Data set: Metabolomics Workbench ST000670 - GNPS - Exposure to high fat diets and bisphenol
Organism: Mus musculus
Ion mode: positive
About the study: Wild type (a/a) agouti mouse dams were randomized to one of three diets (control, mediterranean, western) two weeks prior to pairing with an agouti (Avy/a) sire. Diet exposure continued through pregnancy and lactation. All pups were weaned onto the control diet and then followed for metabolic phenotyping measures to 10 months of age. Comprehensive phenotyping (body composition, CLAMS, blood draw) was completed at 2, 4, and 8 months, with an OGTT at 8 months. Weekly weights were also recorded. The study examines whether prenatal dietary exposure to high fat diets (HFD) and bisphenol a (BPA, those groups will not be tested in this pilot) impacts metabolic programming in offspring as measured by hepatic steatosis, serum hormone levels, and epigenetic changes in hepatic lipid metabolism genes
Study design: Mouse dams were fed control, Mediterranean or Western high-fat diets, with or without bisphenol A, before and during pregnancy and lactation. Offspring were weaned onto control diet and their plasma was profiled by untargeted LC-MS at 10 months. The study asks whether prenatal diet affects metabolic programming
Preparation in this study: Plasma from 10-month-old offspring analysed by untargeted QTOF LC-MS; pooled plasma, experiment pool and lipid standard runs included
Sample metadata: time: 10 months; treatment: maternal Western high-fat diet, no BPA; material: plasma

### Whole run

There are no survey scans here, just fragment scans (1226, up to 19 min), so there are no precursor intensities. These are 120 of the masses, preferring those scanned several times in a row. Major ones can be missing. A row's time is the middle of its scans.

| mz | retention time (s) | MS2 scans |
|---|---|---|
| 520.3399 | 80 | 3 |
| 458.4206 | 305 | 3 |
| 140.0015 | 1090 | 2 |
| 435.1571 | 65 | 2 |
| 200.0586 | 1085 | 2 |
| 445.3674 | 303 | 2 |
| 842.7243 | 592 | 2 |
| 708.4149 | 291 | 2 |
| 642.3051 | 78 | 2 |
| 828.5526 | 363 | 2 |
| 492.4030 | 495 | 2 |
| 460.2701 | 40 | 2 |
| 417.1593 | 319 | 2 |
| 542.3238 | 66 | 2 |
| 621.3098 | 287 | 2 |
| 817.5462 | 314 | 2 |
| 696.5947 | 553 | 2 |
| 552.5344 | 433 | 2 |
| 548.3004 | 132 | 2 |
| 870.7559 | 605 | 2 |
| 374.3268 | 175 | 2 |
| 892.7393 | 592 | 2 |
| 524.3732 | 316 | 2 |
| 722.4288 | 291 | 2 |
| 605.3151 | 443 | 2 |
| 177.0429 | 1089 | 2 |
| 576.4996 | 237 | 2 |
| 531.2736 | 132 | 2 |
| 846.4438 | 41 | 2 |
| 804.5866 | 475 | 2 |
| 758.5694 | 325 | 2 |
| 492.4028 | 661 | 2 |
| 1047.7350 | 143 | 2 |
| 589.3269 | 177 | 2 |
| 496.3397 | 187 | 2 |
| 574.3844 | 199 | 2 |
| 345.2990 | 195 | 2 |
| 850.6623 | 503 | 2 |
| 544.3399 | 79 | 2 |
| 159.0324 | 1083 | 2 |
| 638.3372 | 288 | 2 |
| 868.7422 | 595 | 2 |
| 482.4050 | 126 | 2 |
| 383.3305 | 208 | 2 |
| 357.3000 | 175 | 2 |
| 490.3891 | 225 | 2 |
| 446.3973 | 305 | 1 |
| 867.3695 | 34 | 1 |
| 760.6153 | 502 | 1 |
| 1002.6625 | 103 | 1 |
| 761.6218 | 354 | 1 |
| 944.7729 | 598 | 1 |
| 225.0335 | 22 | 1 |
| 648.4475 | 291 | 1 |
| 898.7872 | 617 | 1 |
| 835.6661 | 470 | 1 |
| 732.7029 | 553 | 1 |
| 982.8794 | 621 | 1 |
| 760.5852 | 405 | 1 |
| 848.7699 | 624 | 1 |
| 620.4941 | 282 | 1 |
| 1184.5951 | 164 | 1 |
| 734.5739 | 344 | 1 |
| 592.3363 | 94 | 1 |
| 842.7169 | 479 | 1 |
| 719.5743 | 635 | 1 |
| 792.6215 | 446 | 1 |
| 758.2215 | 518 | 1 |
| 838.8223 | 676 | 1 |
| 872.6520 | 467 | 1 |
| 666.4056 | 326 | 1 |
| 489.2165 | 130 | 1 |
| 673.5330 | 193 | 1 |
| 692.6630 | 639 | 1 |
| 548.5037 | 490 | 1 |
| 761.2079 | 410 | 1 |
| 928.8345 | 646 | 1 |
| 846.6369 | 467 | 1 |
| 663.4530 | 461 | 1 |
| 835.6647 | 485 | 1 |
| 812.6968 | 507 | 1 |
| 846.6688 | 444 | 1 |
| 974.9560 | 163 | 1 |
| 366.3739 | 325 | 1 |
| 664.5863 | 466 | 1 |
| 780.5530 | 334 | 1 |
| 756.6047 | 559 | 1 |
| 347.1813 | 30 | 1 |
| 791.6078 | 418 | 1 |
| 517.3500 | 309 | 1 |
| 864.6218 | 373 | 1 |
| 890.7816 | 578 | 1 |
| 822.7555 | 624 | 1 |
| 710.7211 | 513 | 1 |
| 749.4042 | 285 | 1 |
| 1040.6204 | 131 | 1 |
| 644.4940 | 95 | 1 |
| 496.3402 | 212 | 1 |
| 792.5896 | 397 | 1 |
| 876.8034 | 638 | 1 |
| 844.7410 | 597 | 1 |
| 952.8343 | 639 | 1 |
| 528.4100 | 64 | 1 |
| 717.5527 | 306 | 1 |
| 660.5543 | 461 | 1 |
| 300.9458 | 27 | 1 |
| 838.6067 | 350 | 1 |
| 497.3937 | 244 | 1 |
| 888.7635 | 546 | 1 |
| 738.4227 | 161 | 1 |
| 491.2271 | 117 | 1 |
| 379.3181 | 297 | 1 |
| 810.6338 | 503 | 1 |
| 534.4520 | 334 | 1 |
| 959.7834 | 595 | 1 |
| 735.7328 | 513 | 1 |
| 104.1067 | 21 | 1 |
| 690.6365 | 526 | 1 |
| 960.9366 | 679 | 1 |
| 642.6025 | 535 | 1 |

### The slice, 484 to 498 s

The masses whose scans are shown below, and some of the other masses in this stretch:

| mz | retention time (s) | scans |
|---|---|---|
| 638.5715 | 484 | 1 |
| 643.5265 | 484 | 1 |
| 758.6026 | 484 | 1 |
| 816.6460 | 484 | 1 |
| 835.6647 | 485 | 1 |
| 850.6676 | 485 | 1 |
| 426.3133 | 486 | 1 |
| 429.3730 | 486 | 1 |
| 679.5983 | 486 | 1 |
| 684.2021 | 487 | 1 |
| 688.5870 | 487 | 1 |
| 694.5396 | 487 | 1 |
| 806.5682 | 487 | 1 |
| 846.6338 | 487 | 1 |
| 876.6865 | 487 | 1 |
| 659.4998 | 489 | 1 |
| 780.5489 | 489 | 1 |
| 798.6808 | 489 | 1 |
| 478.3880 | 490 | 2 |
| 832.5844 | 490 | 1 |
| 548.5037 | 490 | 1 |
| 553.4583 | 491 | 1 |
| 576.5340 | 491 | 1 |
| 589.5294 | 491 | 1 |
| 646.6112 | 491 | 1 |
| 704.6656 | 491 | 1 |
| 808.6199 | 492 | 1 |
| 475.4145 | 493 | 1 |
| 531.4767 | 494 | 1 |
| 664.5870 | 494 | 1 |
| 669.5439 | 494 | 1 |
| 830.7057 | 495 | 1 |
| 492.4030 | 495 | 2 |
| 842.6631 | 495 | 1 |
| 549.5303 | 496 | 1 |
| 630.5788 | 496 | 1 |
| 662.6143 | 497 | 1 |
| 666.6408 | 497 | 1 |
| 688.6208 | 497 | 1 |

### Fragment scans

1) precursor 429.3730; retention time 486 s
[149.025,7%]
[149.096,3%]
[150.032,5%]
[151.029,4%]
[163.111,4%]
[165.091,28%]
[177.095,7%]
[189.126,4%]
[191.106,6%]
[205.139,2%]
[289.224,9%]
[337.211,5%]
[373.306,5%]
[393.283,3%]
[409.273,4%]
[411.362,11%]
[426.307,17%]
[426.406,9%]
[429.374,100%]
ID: Neutral losses: H2O to 411.362. Peaks explained: 411.362 C29H47O+, 165.091 C10H13O2+. Best ion formula, uncertain: C29H49O2+.

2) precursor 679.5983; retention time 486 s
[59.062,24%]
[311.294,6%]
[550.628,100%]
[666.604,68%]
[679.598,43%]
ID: Reads as inorganic or metal-containing ion.

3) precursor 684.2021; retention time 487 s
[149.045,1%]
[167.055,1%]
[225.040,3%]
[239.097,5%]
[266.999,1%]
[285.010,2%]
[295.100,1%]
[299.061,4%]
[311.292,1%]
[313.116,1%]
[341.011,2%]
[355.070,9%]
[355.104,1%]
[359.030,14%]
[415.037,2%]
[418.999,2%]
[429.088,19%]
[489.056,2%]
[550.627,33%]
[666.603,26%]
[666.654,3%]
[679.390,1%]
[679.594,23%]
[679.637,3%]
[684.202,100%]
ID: Reads as siloxane background ion.

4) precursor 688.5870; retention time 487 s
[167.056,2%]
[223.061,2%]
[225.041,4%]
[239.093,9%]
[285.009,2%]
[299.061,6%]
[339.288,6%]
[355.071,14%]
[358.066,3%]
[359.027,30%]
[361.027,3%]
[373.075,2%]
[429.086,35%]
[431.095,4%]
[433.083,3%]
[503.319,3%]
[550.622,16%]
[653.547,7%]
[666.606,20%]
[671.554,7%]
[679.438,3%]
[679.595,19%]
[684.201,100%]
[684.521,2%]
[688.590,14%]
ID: Reads as siloxane background ion.

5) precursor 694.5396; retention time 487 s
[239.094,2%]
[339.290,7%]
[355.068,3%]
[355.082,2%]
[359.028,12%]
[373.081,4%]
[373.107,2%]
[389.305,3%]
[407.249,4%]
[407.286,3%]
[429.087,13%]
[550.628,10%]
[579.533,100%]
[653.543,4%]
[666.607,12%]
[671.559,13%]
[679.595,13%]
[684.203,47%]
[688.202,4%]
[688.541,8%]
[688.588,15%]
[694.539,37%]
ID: Composition C37H77NO8P+; not identified further.

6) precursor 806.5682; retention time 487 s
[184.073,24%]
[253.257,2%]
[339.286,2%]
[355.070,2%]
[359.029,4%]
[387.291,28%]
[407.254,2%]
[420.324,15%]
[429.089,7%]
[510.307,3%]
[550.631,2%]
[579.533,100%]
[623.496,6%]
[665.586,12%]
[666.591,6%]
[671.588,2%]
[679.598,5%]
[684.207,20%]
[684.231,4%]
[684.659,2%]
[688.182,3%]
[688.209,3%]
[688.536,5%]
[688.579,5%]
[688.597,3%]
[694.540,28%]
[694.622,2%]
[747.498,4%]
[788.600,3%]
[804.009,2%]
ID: Assigned ions: 579.533 C37H71O4+, 387.291 C25H39O3+, 184.073 C5H15NO4P+. Likely the lipid PC 38:6 (C46H80NO8P, [M+H]+).

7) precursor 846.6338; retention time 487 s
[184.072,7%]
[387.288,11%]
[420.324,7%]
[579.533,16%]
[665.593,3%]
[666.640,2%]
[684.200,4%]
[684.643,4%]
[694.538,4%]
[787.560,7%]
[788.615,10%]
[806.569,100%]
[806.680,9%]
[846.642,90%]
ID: Best ion formula, uncertain: C48H90NNaO7P+. A better scan would help confirm this.

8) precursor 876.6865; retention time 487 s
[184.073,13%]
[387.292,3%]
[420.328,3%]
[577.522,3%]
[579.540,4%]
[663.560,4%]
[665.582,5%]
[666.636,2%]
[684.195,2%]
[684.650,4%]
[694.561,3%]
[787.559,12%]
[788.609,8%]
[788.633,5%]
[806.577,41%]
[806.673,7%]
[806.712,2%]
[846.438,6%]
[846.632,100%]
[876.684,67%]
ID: A weak lead: PC O-44:6, C52H94NO7P, [M+H]+. A better scan would help confirm this.

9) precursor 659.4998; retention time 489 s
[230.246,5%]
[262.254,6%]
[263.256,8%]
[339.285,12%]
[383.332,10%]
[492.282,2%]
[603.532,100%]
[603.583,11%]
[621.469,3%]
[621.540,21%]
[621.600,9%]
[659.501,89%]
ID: Best ion formula, uncertain: C39H72KO5+.

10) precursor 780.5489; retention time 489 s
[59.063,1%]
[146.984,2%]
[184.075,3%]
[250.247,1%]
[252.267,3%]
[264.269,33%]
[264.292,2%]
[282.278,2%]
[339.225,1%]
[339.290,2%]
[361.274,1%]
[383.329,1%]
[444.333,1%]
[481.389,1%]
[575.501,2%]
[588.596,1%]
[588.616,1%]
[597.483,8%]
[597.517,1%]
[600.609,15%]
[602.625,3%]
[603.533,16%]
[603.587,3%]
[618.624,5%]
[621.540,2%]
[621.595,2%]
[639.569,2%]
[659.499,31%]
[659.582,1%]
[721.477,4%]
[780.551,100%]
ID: Neutral losses: C3H9N to 721.477. Best ion formula, uncertain: C44H79NO8P+. A better scan would help confirm this.

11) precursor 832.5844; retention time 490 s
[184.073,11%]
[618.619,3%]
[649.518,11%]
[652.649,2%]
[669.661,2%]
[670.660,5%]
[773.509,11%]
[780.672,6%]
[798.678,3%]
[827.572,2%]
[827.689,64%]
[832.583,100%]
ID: Neutral losses: C3H9N to 773.509. Best ion formula, uncertain: C46H84NNaO8P+.

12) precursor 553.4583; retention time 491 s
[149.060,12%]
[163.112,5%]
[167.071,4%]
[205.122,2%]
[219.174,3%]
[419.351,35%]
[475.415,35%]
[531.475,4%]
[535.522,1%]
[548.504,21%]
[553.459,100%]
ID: Likely Irganox 1076, CCCCCCCCCCCCCCCCCCOC(=O)CCc1cc(C(C)(C)C)c(O)c(C(C)(C)C)c1 or a close isomer (C35H62O3, [M+Na]+). Likely class: Fatty Acyls. This ion alone may not settle the call.

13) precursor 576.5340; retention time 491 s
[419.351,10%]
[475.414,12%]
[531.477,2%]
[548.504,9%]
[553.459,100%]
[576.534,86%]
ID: Best ion formula, uncertain: C37H70NO3+. A better scan would help confirm this.

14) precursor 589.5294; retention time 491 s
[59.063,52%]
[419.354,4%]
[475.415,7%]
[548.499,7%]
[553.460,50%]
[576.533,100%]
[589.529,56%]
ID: Composition C37H69N2O3+; not identified further. This ion alone may not settle the call. Much of the strong signal is not assigned to this ion.

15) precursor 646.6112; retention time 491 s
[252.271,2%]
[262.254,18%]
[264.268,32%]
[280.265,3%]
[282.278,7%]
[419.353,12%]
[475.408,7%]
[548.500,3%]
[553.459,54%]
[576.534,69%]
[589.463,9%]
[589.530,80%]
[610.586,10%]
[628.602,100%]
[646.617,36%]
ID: Fragment formulas: 628.602 C42H78NO2+, 576.534 C37H70NO3+. ceramide; Cer 42:3;O2; C42H79NO3; [M+H]+. Sum composition; the individual chains are not resolved.

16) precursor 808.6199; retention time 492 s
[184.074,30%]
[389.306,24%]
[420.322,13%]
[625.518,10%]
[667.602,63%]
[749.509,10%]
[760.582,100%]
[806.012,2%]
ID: Neutral losses: C2H8NO4P to 667.602. Assigned product ions: 667.602 C45H79O3+, 420.322 C22H47NO4P+, 389.306 C25H41O3+, 184.074 C5H15NO4P+. Best ion formula, uncertain: C47H87NO7P+.

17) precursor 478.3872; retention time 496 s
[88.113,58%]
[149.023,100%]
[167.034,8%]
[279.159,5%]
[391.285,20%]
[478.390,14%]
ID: Best ion formula, uncertain: C29H52NO4+. A better scan would help confirm this.

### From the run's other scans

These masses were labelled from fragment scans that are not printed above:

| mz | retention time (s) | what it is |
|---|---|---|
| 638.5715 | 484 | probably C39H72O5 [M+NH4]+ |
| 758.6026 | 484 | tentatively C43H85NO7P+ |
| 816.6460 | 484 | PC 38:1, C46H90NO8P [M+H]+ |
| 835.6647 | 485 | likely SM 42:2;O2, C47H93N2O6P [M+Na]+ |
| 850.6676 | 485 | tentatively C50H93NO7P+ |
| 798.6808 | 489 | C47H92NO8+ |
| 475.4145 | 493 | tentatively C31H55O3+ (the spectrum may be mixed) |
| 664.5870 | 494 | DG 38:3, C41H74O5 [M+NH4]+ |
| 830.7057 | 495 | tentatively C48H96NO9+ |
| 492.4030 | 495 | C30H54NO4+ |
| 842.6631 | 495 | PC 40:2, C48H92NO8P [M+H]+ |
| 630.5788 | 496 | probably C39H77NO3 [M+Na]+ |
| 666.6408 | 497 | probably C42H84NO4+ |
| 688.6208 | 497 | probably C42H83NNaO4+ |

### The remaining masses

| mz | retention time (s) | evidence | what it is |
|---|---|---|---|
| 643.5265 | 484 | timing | probably [M+Na]+ of the molecule that gives 638.5715 (C39H72O5) |
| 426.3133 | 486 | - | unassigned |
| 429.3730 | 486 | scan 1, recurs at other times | tentatively C29H49O2+ (perhaps background, or a peak's tail) |
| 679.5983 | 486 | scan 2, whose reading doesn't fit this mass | unassigned |
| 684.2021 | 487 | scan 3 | probably a siloxane background ion |
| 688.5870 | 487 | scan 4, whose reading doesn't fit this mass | unassigned |
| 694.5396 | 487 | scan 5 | probably C37H77NO8P+ |
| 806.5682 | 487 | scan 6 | likely PC 38:6, C46H80NO8P [M+H]+ |
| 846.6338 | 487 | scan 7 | tentatively C48H90NNaO7P+ |
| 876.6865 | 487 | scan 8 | tentatively PC O-44:6, C52H94NO7P [M+H]+ |
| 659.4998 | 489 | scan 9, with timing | probably [M+K]+ of the molecule that gives 638.5715 (C39H72O5) |
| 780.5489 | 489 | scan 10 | tentatively C44H79NO8P+ |
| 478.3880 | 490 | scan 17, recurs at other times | tentatively C29H52NO4+ (perhaps background, or a peak's tail) |
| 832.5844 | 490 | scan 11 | tentatively C46H84NNaO8P+ |
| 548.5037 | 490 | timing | probably [M+NH4]+ of the molecule that gives 553.4583 (likely Irganox 1076 or an isomer), usually a lab contaminant |
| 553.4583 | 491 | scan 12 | likely Irganox 1076 or an isomer, C35H62O3 [M+Na]+, usually a lab contaminant |
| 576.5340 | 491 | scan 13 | tentatively C37H70NO3+ |
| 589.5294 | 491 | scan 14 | probably C37H69N2O3+ (the spectrum may be mixed) |
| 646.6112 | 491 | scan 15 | Cer 42:3;O2, C42H79NO3 [M+H]+ |
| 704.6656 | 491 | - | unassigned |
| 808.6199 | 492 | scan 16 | tentatively C47H87NO7P+ |
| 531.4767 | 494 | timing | probably [M+H]+ of the molecule that gives 553.4583 (likely Irganox 1076 or an isomer), usually a lab contaminant |
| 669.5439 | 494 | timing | probably [M+Na]+ of the molecule that gives 664.5870 (DG 38:3) |
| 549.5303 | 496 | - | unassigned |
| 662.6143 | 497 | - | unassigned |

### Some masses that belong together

- At 484 s, 3 masses probably come from one molecule, C39H72O5: 638.5715 [M+NH4]+, 643.5265 [M+Na]+ and 659.4998 [M+K]+.
- At 491 s, 3 masses probably come from one molecule, likely Irganox 1076 or an isomer (C35H62O3), usually a lab contaminant: 553.4583 [M+Na]+, 531.4767 [M+H]+ and 548.5037 [M+NH4]+.
- At 494 s, 2 masses probably come from one molecule, DG 38:3 (C41H74O5): 664.5870 [M+NH4]+ and 669.5439 [M+Na]+.